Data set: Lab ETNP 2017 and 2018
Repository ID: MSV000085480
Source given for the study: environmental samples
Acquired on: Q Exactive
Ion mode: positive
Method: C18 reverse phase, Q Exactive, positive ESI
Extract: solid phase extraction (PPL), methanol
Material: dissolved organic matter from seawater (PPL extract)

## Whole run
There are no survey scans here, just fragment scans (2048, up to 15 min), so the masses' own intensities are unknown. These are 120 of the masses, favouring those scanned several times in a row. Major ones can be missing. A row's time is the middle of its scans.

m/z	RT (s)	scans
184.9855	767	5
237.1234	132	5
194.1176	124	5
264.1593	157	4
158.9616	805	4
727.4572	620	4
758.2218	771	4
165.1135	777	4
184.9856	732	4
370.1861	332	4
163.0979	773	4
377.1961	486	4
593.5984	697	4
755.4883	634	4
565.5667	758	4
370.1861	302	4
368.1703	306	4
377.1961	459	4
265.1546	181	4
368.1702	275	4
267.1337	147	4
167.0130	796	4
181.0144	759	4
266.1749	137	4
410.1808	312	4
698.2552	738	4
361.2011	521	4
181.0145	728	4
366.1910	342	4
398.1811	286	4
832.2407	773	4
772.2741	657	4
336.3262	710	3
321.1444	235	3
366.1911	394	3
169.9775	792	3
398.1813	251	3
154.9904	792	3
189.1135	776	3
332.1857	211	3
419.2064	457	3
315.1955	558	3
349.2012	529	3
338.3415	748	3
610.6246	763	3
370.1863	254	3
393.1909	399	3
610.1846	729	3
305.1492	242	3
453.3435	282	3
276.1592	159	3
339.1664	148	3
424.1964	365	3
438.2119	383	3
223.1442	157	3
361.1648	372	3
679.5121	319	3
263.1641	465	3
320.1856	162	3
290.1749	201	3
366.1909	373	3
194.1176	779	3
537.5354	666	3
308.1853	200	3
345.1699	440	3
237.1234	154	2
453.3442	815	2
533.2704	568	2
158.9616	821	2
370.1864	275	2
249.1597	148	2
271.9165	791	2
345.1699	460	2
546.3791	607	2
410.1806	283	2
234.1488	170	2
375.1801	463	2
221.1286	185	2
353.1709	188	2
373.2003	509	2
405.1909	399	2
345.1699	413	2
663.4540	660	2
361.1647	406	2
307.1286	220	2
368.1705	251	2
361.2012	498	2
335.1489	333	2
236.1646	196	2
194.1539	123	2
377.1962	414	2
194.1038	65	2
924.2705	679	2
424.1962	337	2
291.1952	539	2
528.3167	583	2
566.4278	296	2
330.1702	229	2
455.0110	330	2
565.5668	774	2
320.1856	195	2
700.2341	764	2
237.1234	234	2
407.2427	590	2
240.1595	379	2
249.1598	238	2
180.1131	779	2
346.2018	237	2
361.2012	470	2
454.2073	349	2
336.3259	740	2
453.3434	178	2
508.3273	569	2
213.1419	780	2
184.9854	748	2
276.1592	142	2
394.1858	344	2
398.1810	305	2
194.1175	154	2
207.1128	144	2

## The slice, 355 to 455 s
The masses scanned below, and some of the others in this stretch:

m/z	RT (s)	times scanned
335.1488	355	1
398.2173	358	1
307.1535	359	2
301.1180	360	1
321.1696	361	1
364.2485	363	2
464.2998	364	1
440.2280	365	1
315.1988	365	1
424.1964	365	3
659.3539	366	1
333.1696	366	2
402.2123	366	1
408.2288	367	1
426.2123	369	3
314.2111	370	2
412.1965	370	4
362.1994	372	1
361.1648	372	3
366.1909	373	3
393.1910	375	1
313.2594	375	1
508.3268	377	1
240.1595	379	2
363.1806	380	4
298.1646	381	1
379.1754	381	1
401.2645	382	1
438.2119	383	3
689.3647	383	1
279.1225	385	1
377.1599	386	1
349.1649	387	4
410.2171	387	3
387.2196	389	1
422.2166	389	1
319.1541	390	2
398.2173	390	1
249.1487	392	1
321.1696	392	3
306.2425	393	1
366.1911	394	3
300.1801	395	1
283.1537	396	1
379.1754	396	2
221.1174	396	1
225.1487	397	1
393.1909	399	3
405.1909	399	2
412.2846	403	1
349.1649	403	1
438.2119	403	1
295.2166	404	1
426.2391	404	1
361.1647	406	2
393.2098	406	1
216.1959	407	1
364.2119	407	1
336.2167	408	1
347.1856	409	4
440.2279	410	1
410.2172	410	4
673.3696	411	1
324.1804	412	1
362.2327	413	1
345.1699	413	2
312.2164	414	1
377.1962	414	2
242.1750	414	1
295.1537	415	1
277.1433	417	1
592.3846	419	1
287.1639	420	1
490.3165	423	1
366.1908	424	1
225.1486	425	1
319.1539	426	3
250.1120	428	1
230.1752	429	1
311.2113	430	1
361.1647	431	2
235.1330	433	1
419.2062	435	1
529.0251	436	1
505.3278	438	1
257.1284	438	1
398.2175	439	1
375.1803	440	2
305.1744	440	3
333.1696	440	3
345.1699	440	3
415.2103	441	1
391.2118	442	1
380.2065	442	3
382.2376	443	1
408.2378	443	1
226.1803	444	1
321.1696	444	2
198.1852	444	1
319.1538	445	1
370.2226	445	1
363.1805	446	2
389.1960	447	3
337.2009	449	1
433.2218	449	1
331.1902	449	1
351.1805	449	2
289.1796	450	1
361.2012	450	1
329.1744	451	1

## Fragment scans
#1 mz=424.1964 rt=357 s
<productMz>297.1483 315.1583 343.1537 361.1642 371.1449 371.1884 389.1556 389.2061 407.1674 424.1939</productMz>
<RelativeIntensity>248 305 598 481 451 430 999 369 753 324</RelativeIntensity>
Likely formula C21H26O8 ([M+NH4]+, ion C21H30NO8+).

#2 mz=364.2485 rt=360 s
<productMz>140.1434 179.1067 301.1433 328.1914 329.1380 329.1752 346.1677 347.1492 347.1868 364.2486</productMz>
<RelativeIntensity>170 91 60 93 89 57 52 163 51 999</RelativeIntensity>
Tentative composition C21H34NO4+. This scan alone may not settle the call.

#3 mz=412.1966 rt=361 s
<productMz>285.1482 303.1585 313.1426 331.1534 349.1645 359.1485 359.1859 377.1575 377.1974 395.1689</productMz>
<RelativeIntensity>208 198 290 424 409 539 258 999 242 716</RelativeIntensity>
Likely formula C20H26O8 ([M+NH4]+, ion C20H30NO8+). (p = 0.97).
Fragment ions:
395.1689 = C20H27O8+ (loss of NH3)
359.1485 = C20H23O6+ (loss of 2 H2O + NH3)
349.1645 = C19H25O6+ (loss of CH5NO2)
331.1534 = C19H23O5+
313.1426 = C19H21O4+
303.1585 = C18H23O4+ (loss of C2H7NO4)
285.1482 = C18H21O3+

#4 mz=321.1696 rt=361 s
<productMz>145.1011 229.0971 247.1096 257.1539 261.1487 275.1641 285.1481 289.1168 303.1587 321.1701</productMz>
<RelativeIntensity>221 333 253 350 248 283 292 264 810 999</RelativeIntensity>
Likely formula C18H24O5 ([M+H]+, ion C18H25O5+). (p = 0.87).
Fragment ions:
321.1701 = C18H25O5+ (precursor)
303.1587 = C18H23O4+ (loss of H2O)
285.1481 = C18H21O3+ (loss of 2 H2O)
275.1641 = C17H23O3+ (loss of CH2O2)
261.1487 = C16H21O3+ (loss of C2H4O2)
257.1539 = C17H21O2+ (loss of CH2O2 + H2O)
145.1011 = C11H13+ (loss of C7H12O5)

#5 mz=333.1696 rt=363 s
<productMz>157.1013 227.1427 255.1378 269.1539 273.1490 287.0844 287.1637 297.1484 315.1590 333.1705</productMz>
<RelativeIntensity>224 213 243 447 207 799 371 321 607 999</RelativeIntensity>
Composition C19H25O5+; not identified further. (p = 0.99).
Fragment ions:
333.1705 = C19H25O5+ (precursor)
315.1590 = C19H23O4+ (loss of H2O)
297.1484 = C19H21O3+ (loss of 2 H2O)
287.1637 = C18H23O3+ (loss of CH2O2)
273.1490 = C17H21O3+ (loss of C2H4O2)
269.1539 = C18H21O2+ (loss of CH2O2 + H2O)
255.1378 = C17H19O2+ (loss of C2H6O3)
227.1427 = C16H19O+ (loss of C3H6O4)
157.1013 = C12H13+ (loss of C7H12O5)

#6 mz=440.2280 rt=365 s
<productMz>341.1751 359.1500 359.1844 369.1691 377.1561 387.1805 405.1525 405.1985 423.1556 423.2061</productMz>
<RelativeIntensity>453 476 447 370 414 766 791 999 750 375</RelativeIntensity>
Likely formula C22H30O8 ([M+NH4]+, ion C22H34NO8+). (p = 0.91).
Fragment ions:
387.1805 = C22H27O6+ (loss of 2 H2O + NH3)
369.1691 = C22H25O5+
359.1844 = C21H27O5+
359.1500 = C20H23O6+
341.1751 = C21H25O4+

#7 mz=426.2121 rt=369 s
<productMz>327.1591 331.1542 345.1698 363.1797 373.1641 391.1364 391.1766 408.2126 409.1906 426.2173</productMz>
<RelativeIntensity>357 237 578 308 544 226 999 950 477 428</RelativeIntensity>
Likely formula C21H28O8 ([M+NH4]+, ion C21H32NO8+). (p = 0.86).
Fragment ions:
426.2173 = C21H32NO8+ (precursor)
373.1641 = C21H25O6+ (loss of 2 H2O + NH3)
363.1797 = C20H27O6+ (loss of CH5NO2)
345.1698 = C20H25O5+
331.1542 = C19H23O5+
327.1591 = C20H23O4+

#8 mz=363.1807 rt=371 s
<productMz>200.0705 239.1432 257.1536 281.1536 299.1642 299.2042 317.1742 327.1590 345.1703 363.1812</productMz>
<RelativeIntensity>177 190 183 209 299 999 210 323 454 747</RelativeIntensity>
Likely formula C20H26O6 ([M+H]+, ion C20H27O6+). (p = 0.84).
Fragment ions:
363.1812 = C20H27O6+ (precursor)
345.1703 = C20H25O5+ (loss of H2O)
327.1590 = C20H23O4+ (loss of 2 H2O)
317.1742 = C19H25O4+ (loss of CH2O2)
299.1642 = C19H23O3+ (loss of CH2O2 + H2O)
281.1536 = C19H21O2+
257.1536 = C17H21O2+ (loss of C3H6O4)
239.1432 = C17H19O+ (loss of C3H8O5)

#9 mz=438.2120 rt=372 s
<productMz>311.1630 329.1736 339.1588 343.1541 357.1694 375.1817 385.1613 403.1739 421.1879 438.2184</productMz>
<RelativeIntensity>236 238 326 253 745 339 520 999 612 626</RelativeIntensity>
Neutral losses: H2O + NH3 to 403.1739. No formula scored well. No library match.

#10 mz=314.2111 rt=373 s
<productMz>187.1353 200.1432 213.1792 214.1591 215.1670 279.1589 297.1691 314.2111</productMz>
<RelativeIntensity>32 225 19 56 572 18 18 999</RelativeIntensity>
Composition C20H28NO2+; not identified further. This scan alone may not settle the call. (p = 0.91).
Fragment ions:
314.2111 = C20H28NO2+ (precursor)
215.1670 = C15H21N+•
214.1591 = C15H20N+ (loss of C5H8O2)
200.1432 = C14H18N+ (loss of C6H10O2)

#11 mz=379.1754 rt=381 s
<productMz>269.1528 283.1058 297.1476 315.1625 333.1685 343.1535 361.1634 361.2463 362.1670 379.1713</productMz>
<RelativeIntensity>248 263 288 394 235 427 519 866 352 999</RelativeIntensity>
Likely formula C20H26O7 ([M+H]+, ion C20H27O7+). (p = 0.92).
Fragment ions:
379.1713 = C20H27O7+ (precursor)
361.1634 = C20H25O6+ (loss of H2O)
343.1535 = C20H23O5+ (loss of 2 H2O)
297.1476 = C19H21O3+
269.1528 = C18H21O2+ (loss of C2H6O5)

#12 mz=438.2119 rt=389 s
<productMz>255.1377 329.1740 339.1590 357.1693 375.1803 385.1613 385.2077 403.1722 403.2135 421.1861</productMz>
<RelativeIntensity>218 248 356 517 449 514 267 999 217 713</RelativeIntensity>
Likely formula C22H28O8 ([M+NH4]+, ion C22H32NO8+). (p = 0.95).
Fragment ions:
421.1861 = C22H29O8+ (loss of NH3)
375.1803 = C21H27O6+ (loss of CH5NO2)
357.1693 = C21H25O5+
339.1590 = C21H23O4+
329.1740 = C20H25O4+ (loss of C2H7NO4)
255.1377 = C17H19O2+ (loss of C5H13NO6)

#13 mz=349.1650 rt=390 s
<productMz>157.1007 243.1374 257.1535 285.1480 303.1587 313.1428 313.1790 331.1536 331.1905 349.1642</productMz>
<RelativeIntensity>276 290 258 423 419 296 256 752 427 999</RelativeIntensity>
Likely formula C19H24O6 ([M+H]+, ion C19H25O6+). (p = 0.87).
Fragment ions:
349.1642 = C19H25O6+ (precursor)
331.1536 = C19H23O5+ (loss of H2O)
313.1428 = C19H21O4+ (loss of 2 H2O)
303.1587 = C18H23O4+ (loss of CH2O2)
285.1480 = C18H21O3+ (loss of CH2O2 + H2O)
257.1535 = C17H21O2+ (loss of C2H4O4)
243.1374 = C16H19O2+ (loss of C3H6O4)
157.1007 = C12H13+ (loss of C7H12O6)

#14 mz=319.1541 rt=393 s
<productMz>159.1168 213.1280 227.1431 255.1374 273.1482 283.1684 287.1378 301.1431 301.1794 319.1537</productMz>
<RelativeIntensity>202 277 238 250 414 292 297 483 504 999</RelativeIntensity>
Composition C18H23O5+; not identified further. May be an in-source fragment. (p = 1.00).
Fragment ions:
319.1537 = C18H23O5+ (precursor)
301.1431 = C18H21O4+ (loss of H2O)
273.1482 = C17H21O3+ (loss of CH2O2)
255.1374 = C17H19O2+ (loss of CH2O2 + H2O)
227.1431 = C16H19O+ (loss of C2H4O4)
213.1280 = C15H17O+ (loss of C3H6O4)
159.1168 = C12H15+ (loss of C6H8O5)

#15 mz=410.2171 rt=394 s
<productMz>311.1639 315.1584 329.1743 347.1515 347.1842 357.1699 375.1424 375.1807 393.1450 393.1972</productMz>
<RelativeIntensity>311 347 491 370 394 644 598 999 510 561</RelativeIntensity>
Neutral losses: H2O + NH3 to 375.1807. No formula scored well. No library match.

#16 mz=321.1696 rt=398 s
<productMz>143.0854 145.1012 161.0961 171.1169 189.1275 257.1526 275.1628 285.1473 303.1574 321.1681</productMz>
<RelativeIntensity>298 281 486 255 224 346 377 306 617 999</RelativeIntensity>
Likely formula C18H24O5 ([M+H]+, ion C18H25O5+). (p = 0.88).
Fragment ions:
321.1681 = C18H25O5+ (precursor)
189.1275 = C13H17O+ (loss of C5H8O4)
171.1169 = C13H15+ (loss of C5H10O5)
161.0961 = C11H13O+ (loss of C7H12O4)
145.1012 = C11H13+ (loss of C7H12O5)
143.0854 = C11H11+ (loss of C7H14O5)

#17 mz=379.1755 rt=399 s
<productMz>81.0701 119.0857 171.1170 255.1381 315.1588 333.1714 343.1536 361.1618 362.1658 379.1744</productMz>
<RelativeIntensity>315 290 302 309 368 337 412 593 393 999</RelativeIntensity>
Likely formula C20H26O7 ([M+H]+, ion C20H27O7+). (p = 0.93).
Fragment ions:
379.1744 = C20H27O7+ (precursor)
343.1536 = C20H23O5+ (loss of 2 H2O)
315.1588 = C19H23O4+ (loss of CH2O2 + H2O)
255.1381 = C17H19O2+ (loss of C3H8O5)
171.1170 = C13H15+
119.0857 = C9H11+
81.0701 = C6H9+

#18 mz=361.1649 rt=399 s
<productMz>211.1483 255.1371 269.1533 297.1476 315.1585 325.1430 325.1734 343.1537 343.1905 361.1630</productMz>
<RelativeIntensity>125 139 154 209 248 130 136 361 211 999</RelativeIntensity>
Likely formula C20H24O6 ([M+H]+, ion C20H25O6+). (p = 0.74).
Fragment ions:
361.1630 = C20H25O6+ (precursor)
343.1537 = C20H23O5+ (loss of H2O)
325.1430 = C20H21O4+ (loss of 2 H2O)
315.1585 = C19H23O4+ (loss of CH2O2)
297.1476 = C19H21O3+ (loss of CH2O2 + H2O)
269.1533 = C18H21O2+ (loss of C2H4O4)
255.1371 = C17H19O2+ (loss of C3H6O4)
211.1483 = C16H19+ (loss of C4H6O6)

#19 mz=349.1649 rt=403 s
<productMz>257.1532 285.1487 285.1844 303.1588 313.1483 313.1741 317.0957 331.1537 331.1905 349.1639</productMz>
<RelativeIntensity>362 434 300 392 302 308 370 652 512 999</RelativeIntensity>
Likely formula C19H24O6 ([M+H]+, ion C19H25O6+). (p = 0.87).
Fragment ions:
349.1639 = C19H25O6+ (precursor)
331.1537 = C19H23O5+ (loss of H2O)
303.1588 = C18H23O4+ (loss of CH2O2)
285.1487 = C18H21O3+ (loss of CH2O2 + H2O)
257.1532 = C17H21O2+ (loss of C2H4O4)

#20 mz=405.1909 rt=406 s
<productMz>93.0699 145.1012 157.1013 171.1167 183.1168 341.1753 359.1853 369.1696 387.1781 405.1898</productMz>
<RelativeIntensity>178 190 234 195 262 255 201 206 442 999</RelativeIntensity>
Likely formula C22H28O7 ([M+H]+, ion C22H29O7+). (p = 0.83).
Fragment ions:
405.1898 = C22H29O7+ (precursor)
369.1696 = C22H25O5+ (loss of 2 H2O)
359.1853 = C21H27O5+ (loss of CH2O2)
341.1753 = C21H25O4+ (loss of CH2O2 + H2O)
183.1168 = C14H15+
171.1167 = C13H15+
157.1013 = C12H13+
145.1012 = C11H13+
93.0699 = C7H9+

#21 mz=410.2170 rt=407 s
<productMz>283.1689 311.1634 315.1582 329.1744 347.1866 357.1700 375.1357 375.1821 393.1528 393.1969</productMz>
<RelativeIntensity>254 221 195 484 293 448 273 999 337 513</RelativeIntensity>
Likely formula C21H28O7 ([M+NH4]+, ion C21H32NO7+). (p = 0.96).
Fragment ions:
357.1700 = C21H25O5+ (loss of 2 H2O + NH3)
329.1744 = C20H25O4+
315.1582 = C19H23O4+
311.1634 = C20H23O3+
283.1689 = C19H23O2+

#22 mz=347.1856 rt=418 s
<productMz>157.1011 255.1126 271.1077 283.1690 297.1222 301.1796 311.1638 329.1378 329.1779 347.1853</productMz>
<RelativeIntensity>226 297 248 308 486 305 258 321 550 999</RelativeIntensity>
Composition C20H27O5+; not identified further. (p = 0.96).
Fragment ions:
347.1853 = C20H27O5+ (precursor)
311.1638 = C20H23O3+ (loss of 2 H2O)
301.1796 = C19H25O3+ (loss of CH2O2)
283.1690 = C19H23O2+ (loss of CH2O2 + H2O)
157.1011 = C12H13+ (loss of C8H14O5)
Ranked candidates for C20H26O5 [M+H]+:
0.13 CC1CC2OC(=O)C3(C)CCCC(C)(C23)C12CC(=O)C1(C=COC1)O2
0.04 COC(=O)C1C2C3(C)CC(O)CC2(OC3=O)C2CC3C4CC12CC34C
0.03 CC1CC2OC(=O)C3(C)C(=O)CCC(C)(C23)C12CCC1(C=COC1)O2
0.80 not listed

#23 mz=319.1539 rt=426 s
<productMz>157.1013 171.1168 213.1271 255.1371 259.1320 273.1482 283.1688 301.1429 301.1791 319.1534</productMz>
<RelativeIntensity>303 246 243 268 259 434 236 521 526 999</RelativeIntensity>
Likely formula C18H22O5 ([M+H]+, ion C18H23O5+). (p = 0.86).
Fragment ions:
319.1534 = C18H23O5+ (precursor)
301.1429 = C18H21O4+ (loss of H2O)
273.1482 = C17H21O3+ (loss of CH2O2)
259.1320 = C16H19O3+ (loss of C2H4O2)
255.1371 = C17H19O2+ (loss of CH2O2 + H2O)
213.1271 = C15H17O+ (loss of C3H6O4)
171.1168 = C13H15+ (loss of C5H8O5)
157.1013 = C12H13+ (loss of C6H10O5)

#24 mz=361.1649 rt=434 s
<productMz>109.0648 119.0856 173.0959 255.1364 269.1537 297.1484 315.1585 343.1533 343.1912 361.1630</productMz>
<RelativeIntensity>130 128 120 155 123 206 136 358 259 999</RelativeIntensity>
Likely formula C20H24O6 ([M+H]+, ion C20H25O6+). (p = 0.75).
Fragment ions:
361.1630 = C20H25O6+ (precursor)
343.1533 = C20H23O5+ (loss of H2O)
315.1585 = C19H23O4+ (loss of CH2O2)
297.1484 = C19H21O3+ (loss of CH2O2 + H2O)
269.1537 = C18H21O2+ (loss of C2H4O4)
173.0959 = C12H13O+ (loss of C8H12O5)
119.0856 = C9H11+
109.0648 = C7H9O+

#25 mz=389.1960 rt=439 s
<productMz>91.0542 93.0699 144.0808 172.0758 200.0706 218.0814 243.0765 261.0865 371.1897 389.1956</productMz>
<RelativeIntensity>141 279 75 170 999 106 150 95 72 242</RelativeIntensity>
Composition C22H29O6+; not identified further. This scan alone may not settle the call. Much of the strong signal is not assigned to this ion.

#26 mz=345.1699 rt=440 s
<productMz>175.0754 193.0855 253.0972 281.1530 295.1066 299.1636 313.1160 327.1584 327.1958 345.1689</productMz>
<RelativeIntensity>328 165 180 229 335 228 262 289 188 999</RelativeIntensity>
Composition C20H25O5+; not identified further. (p = 0.99).
Fragment ions:
345.1689 = C20H25O5+ (precursor)
327.1584 = C20H23O4+ (loss of H2O)
299.1636 = C19H23O3+ (loss of CH2O2)
281.1530 = C19H21O2+ (loss of CH2O2 + H2O)
193.0855 = C11H13O3+ (loss of C9H12O2)
175.0754 = C11H11O2+ (loss of C9H14O3)

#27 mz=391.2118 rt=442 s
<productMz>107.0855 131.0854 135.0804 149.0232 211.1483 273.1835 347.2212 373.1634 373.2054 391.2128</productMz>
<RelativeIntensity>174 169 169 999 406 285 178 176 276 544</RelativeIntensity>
Likely formula C22H30O6 ([M+H]+, ion C22H31O6+). (p = 0.82).
Fragment ions:
391.2128 = C22H31O6+ (precursor)
347.2212 = C21H31O4+ (loss of CO2)
211.1483 = C16H19+ (loss of C6H12O6)
149.0232 = C8H5O3+
135.0804 = C9H11O+
131.0854 = C10H11+
107.0855 = C8H11+

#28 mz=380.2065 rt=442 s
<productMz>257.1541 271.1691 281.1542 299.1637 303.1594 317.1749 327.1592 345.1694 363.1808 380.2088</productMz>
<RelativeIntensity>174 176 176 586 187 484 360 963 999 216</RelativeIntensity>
Likely formula C20H26O6 ([M+NH4]+, ion C20H30NO6+). (p = 0.96).
Fragment ions:
380.2088 = C20H30NO6+ (precursor)
363.1808 = C20H27O6+ (loss of NH3)
345.1694 = C20H25O5+ (loss of H2O + NH3)
327.1592 = C20H23O4+ (loss of 2 H2O + NH3)
317.1749 = C19H25O4+ (loss of CH5NO2)
303.1594 = C18H23O4+ (loss of C2H7NO2)
299.1637 = C19H23O3+
281.1542 = C19H21O2+
271.1691 = C18H23O2+ (loss of C2H7NO4)
257.1541 = C17H21O2+ (loss of C3H9NO4)

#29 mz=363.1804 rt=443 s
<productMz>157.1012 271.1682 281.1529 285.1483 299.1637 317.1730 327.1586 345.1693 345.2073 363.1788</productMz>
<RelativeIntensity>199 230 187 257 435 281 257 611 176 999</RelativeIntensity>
Likely formula C20H26O6 ([M+H]+, ion C20H27O6+). (p = 0.92).
Fragment ions:
363.1788 = C20H27O6+ (precursor)
345.1693 = C20H25O5+ (loss of H2O)
327.1586 = C20H23O4+ (loss of 2 H2O)
299.1637 = C19H23O3+ (loss of CH2O2 + H2O)
285.1483 = C18H21O3+ (loss of C2H6O3)
281.1529 = C19H21O2+
157.1012 = C12H13+

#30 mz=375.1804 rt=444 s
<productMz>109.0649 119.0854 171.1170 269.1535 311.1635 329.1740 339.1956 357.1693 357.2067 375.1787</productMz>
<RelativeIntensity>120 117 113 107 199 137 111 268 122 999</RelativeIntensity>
Composition C21H27O6+; not identified further. (p = 1.00).
Fragment ions:
375.1787 = C21H27O6+ (precursor)
357.1693 = C21H25O5+ (loss of H2O)
329.1740 = C20H25O4+ (loss of CH2O2)
311.1635 = C20H23O3+ (loss of CH2O2 + H2O)
269.1535 = C18H21O2+ (loss of C3H6O4)
171.1170 = C13H15+
119.0854 = C9H11+
109.0649 = C7H9O+

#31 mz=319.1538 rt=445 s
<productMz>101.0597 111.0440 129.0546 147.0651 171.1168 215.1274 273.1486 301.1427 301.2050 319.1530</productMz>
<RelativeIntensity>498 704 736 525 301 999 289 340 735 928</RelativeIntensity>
Composition C18H23O5+; not identified further. (p = 0.95).
Fragment ions:
319.1530 = C18H23O5+ (precursor)
301.1427 = C18H21O4+ (loss of H2O)
273.1486 = C17H21O3+ (loss of CH2O2)
215.1274 = C11H19O4+ (loss of C7H4O)
171.1168 = C13H15+ (loss of C5H8O5)
147.0651 = C6H11O4+ (loss of C12H12O)
129.0546 = C6H9O3+ (loss of C12H14O2)
111.0440 = C6H7O2+
101.0597 = C5H9O2+

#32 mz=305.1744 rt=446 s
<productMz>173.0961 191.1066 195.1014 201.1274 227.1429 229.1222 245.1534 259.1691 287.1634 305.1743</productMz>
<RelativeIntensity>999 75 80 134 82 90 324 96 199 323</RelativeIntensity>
Composition C18H25O4+; not identified further. (p = 1.00).
Fragment ions:
305.1743 = C18H25O4+ (precursor)
287.1634 = C18H23O3+ (loss of H2O)
259.1691 = C17H23O2+ (loss of CH2O2)
245.1534 = C16H21O2+ (loss of C2H4O2)
229.1222 = C15H17O2+ (loss of C3H8O2)
227.1429 = C16H19O+ (loss of C2H6O3)
201.1274 = C14H17O+ (loss of C4H8O3)
195.1014 = C11H15O3+ (loss of C7H10O)
191.1066 = C12H15O2+ (loss of C6H10O2)
173.0961 = C12H13O+ (loss of C6H12O3)

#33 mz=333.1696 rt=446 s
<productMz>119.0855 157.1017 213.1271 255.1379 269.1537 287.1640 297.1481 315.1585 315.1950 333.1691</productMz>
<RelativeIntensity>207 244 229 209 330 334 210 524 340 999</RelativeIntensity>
Composition C19H25O5+; not identified further. (p = 1.00).
Fragment ions:
333.1691 = C19H25O5+ (precursor)
315.1585 = C19H23O4+ (loss of H2O)
297.1481 = C19H21O3+ (loss of 2 H2O)
287.1640 = C18H23O3+ (loss of CH2O2)
269.1537 = C18H21O2+ (loss of CH2O2 + H2O)
255.1379 = C17H19O2+ (loss of C2H6O3)
213.1271 = C15H17O+ (loss of C4H8O4)
157.1017 = C12H13+ (loss of C7H12O5)
119.0855 = C9H11+

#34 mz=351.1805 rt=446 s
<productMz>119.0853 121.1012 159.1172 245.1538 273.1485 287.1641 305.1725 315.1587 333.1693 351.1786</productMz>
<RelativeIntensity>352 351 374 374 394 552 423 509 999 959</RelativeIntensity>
Composition C19H27O6+; not identified further. (p = 1.00).
Fragment ions:
351.1786 = C19H27O6+ (precursor)
333.1693 = C19H25O5+ (loss of H2O)
315.1587 = C19H23O4+ (loss of 2 H2O)
287.1641 = C18H23O3+ (loss of CH2O2 + H2O)
273.1485 = C17H21O3+ (loss of C2H6O3)
245.1538 = C16H21O2+ (loss of C3H6O4)
159.1172 = C12H15+ (loss of C7H12O6)
121.1012 = C9H13+
119.0853 = C9H11+

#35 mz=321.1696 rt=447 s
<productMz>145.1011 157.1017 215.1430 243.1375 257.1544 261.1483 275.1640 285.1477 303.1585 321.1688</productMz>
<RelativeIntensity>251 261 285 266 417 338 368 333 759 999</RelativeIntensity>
Likely formula C18H24O5 ([M+H]+, ion C18H25O5+). (p = 0.89).
Fragment ions:
321.1688 = C18H25O5+ (precursor)
303.1585 = C18H23O4+ (loss of H2O)
285.1477 = C18H21O3+ (loss of 2 H2O)
275.1640 = C17H23O3+ (loss of CH2O2)
261.1483 = C16H21O3+ (loss of C2H4O2)
257.1544 = C17H21O2+ (loss of CH2O2 + H2O)
243.1375 = C16H19O2+ (loss of C2H6O3)
215.1430 = C15H19O+ (loss of C3H6O4)
157.1017 = C12H13+ (loss of C6H12O5)
145.1011 = C11H13+ (loss of C7H12O5)

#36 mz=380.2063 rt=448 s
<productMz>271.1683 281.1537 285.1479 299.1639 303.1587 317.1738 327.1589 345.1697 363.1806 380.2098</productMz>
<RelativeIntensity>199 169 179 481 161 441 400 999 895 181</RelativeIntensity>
Likely formula C20H26O6 ([M+NH4]+, ion C20H30NO6+). (p = 0.97).
Fragment ions:
380.2098 = C20H30NO6+ (precursor)
363.1806 = C20H27O6+ (loss of NH3)
345.1697 = C20H25O5+ (loss of H2O + NH3)
327.1589 = C20H23O4+ (loss of 2 H2O + NH3)
317.1738 = C19H25O4+ (loss of CH5NO2)
303.1587 = C18H23O4+ (loss of C2H7NO2)
299.1639 = C19H23O3+
285.1479 = C18H21O3+
281.1537 = C19H21O2+
271.1683 = C18H23O2+ (loss of C2H7NO4)

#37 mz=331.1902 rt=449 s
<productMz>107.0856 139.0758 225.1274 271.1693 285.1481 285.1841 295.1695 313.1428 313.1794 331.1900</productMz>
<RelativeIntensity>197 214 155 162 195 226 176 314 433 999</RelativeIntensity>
Composition C20H27O4+; not identified further. (p = 1.00).
Fragment ions:
331.1900 = C20H27O4+ (precursor)
313.1794 = C20H25O3+ (loss of H2O)
295.1695 = C20H23O2+ (loss of 2 H2O)
285.1841 = C19H25O2+ (loss of CH2O2)
285.1481 = C18H21O3+ (loss of C2H6O)
271.1693 = C18H23O2+ (loss of C2H4O2)
225.1274 = C16H17O+ (loss of C4H10O3)
139.0758 = C8H11O2+ (loss of C12H16O2)
107.0856 = C8H11+

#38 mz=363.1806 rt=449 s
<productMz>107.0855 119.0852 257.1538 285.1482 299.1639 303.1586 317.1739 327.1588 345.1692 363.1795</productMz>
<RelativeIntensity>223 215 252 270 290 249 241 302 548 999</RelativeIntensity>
Composition C20H27O6+; not identified further. (p = 1.00).
Fragment ions:
363.1795 = C20H27O6+ (precursor)
345.1692 = C20H25O5+ (loss of H2O)
327.1588 = C20H23O4+ (loss of 2 H2O)
317.1739 = C19H25O4+ (loss of CH2O2)
303.1586 = C18H23O4+ (loss of C2H4O2)
299.1639 = C19H23O3+ (loss of CH2O2 + H2O)
285.1482 = C18H21O3+ (loss of C2H6O3)
257.1538 = C17H21O2+ (loss of C3H6O4)
119.0852 = C9H11+
107.0855 = C8H11+

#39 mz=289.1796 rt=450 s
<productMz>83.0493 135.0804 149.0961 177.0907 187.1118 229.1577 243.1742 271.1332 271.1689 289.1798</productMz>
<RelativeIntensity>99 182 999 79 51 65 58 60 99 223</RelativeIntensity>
Composition C18H25O3+; not identified further. (p = 1.00).
Fragment ions:
289.1798 = C18H25O3+ (precursor)
271.1689 = C18H23O2+ (loss of H2O)
243.1742 = C17H23O+ (loss of CH2O2)
187.1118 = C13H15O+ (loss of C5H10O2)
177.0907 = C11H13O2+ (loss of C7H12O)
149.0961 = C10H13O+ (loss of C8H12O2)
135.0804 = C9H11O+ (loss of C9H14O2)
83.0493 = C5H7O+

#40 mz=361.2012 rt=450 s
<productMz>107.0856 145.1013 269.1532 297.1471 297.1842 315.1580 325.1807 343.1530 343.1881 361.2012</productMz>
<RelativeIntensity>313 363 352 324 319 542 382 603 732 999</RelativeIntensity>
Likely formula C21H28O5 ([M+H]+, ion C21H29O5+). (p = 0.76).
Fragment ions:
361.2012 = C21H29O5+ (precursor)
325.1807 = C21H25O3+ (loss of 2 H2O)
315.1580 = C19H23O4+ (loss of C2H6O)
297.1842 = C20H25O2+ (loss of CH2O2 + H2O)
269.1532 = C18H21O2+ (loss of C3H8O3)
145.1013 = C11H13+
107.0856 = C8H11+
Ranked candidates for C21H28O5 [M+H]+:
0.29 Cortisone, CC12CCC(=O)C=C1CCC1C2C(=O)CC2(C)C1CCC2(O)C(=O)CO
0.07 Aldosterone, CC12CCC(=O)C=C1CCC1C2C(O)CC2(C=O)C(C(=O)CO)CCC12
0.64 not listed

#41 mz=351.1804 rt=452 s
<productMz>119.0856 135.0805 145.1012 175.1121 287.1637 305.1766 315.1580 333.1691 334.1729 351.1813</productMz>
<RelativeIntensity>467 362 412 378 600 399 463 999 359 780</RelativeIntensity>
Composition C19H27O6+; not identified further. (p = 1.00).
Fragment ions:
351.1813 = C19H27O6+ (precursor)
333.1691 = C19H25O5+ (loss of H2O)
315.1580 = C19H23O4+ (loss of 2 H2O)
287.1637 = C18H23O3+ (loss of CH2O2 + H2O)
175.1121 = C12H15O+ (loss of C7H12O5)
145.1012 = C11H13+
135.0805 = C9H11O+
119.0856 = C9H11+

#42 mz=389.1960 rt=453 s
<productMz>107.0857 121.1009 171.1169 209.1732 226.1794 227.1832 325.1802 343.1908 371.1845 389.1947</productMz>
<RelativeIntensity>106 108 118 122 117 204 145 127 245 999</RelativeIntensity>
Likely Quassin, COC1=CC(C)C2CC3OC(=O)CC4C(C)=C(OC)C(=O)C(C2(C)C1=O)C34C (C22H28O6, [M+H]+). (p = 0.78).
Fragment ions:
389.1947 = C22H29O6+ (precursor)
371.1845 = C22H27O5+ (loss of H2O)
343.1908 = C21H27O4+ (loss of CH2O2)
325.1802 = C21H25O3+ (loss of CH2O2 + H2O)
171.1169 = C13H15+
121.1009 = C9H13+
107.0857 = C8H11+
Ranked candidates for C22H28O6 [M+H]+:
0.78 Quassin, COC1=CC(C)C2CC3OC(=O)CC4C(C)=C(OC)C(=O)C(C2(C)C1=O)C34C
0.10 COC1=CC(C)C2CC3OC(=O)C=C4C(C)C5OCOC5C(C43C)C2(C)C1=O
0.04 COC1=CC(C)C2CC3OC(=O)CC4C(C)=C(CO)C(=O)C(C2(C)C1=O)C34C
0.08 not listed

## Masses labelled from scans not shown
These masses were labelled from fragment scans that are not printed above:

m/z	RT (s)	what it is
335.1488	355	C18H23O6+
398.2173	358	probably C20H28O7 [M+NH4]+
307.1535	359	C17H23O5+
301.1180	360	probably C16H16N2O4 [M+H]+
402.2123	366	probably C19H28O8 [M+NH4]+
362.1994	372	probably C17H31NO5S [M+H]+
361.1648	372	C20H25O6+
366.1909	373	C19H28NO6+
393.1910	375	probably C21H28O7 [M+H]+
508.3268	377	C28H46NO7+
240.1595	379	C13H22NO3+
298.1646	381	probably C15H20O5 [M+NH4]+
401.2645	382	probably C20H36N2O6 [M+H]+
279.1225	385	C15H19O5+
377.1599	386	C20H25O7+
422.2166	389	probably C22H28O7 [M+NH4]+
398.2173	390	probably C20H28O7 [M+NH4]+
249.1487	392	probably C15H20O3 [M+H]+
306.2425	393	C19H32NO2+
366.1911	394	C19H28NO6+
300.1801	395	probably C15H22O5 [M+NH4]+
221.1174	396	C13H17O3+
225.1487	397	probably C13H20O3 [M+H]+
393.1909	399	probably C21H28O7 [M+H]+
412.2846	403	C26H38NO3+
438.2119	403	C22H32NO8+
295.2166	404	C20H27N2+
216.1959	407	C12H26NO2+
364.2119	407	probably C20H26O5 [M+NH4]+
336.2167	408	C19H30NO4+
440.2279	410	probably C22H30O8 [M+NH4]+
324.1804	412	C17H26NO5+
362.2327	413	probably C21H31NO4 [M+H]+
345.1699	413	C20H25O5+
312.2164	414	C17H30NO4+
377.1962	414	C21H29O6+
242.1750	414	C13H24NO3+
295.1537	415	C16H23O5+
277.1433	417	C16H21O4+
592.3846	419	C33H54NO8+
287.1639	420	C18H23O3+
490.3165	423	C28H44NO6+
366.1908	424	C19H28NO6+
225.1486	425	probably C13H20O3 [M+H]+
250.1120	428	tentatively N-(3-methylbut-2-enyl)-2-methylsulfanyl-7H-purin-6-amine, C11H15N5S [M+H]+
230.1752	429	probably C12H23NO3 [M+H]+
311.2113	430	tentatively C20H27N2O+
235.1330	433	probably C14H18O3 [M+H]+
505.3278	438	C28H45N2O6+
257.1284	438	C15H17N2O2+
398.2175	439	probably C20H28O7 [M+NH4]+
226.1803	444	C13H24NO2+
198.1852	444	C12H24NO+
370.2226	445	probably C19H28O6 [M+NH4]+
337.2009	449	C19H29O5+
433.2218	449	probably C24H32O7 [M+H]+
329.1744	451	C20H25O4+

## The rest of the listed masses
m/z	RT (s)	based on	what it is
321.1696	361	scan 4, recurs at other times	probably C18H24O5 [M+H]+ (perhaps background, or a peak's tail)
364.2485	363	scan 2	tentatively C21H34NO4+
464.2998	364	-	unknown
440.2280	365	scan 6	probably C22H30O8 [M+NH4]+
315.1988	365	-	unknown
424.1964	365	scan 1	probably C21H26O8 [M+NH4]+
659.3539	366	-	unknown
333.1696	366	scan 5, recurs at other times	C19H25O5+ (perhaps background, or a peak's tail)
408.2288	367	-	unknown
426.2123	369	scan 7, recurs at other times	probably C21H28O8 [M+NH4]+ (perhaps background, or a peak's tail)
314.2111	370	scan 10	probably C20H28NO2+
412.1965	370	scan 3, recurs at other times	probably C20H26O8 [M+NH4]+ (perhaps background, or a peak's tail)
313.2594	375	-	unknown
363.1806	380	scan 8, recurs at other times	probably C20H26O6 [M+H]+ (perhaps background, or a peak's tail)
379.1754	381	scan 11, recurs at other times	probably C20H26O7 [M+H]+ (perhaps background, or a peak's tail)
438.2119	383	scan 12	probably C22H28O8 [M+NH4]+
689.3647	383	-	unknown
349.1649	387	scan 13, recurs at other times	probably C19H24O6 [M+H]+ (perhaps background, or a peak's tail)
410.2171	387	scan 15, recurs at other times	unknown (perhaps background, or a peak's tail)
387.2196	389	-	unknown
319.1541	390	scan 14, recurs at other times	C18H23O5+ (perhaps background, or a peak's tail)
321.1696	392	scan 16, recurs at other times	probably C18H24O5 [M+H]+ (perhaps background, or a peak's tail)
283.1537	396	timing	probably [M+H]+ of the molecule that gives 300.1801 (C15H22O5)
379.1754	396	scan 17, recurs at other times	probably C20H26O7 [M+H]+ (perhaps background, or a peak's tail)
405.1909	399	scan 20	probably C22H28O7 [M+H]+
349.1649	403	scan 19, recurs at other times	probably C19H24O6 [M+H]+ (perhaps background, or a peak's tail)
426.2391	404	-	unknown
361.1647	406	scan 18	probably C20H24O6 [M+H]+
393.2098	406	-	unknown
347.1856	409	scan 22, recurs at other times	C20H27O5+ (perhaps background, or a peak's tail)
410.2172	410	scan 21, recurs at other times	probably C21H28O7 [M+NH4]+ (perhaps background, or a peak's tail)
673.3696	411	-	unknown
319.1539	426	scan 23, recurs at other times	probably C18H22O5 [M+H]+ (perhaps background, or a peak's tail)
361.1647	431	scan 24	probably C20H24O6 [M+H]+
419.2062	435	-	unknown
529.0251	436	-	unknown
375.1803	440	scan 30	C21H27O6+
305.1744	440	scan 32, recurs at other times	C18H25O4+ (perhaps background, or a peak's tail)
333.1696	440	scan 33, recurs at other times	C19H25O5+ (perhaps background, or a peak's tail)
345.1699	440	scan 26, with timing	probably [M+H-2H2O]+ of the molecule that gives 398.2175 (C20H28O7)
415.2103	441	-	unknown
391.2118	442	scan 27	probably C22H30O6 [M+H]+
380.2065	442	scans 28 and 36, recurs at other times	probably C20H26O6 [M+NH4]+ (perhaps background, or a peak's tail)
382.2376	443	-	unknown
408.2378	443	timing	probably [M+NH4]+ of the molecule that gives 391.2118 (C22H30O6)
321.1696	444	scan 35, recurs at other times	probably C18H24O5 [M+H]+ (perhaps background, or a peak's tail)
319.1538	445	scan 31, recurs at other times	C18H23O5+ (perhaps background, or a peak's tail)
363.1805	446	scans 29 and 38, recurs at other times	probably C20H26O6 [M+H]+ (perhaps background, or a peak's tail)
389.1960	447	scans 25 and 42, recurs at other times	likely Quassin, C22H28O6 [M+H]+ (perhaps background, or a peak's tail)
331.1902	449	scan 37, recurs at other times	C20H27O4+ (perhaps background, or a peak's tail)
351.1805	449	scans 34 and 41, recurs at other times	C19H27O6+ (perhaps background, or a peak's tail)
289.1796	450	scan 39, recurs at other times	C18H25O3+ (perhaps background, or a peak's tail)
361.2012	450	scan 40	probably C21H28O5 [M+H]+

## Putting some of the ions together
- At 395 s, 2 masses probably come from one molecule, C15H22O5: 300.1801 [M+NH4]+ and 283.1537 [M+H]+.
- At 439 s, 2 masses probably come from one molecule, C20H28O7: 398.2175 [M+NH4]+ and 345.1699 [M+H-2H2O]+.
- At 442 s, 2 masses probably come from one molecule, C22H30O6: 391.2118 [M+H]+ and 408.2378 [M+NH4]+.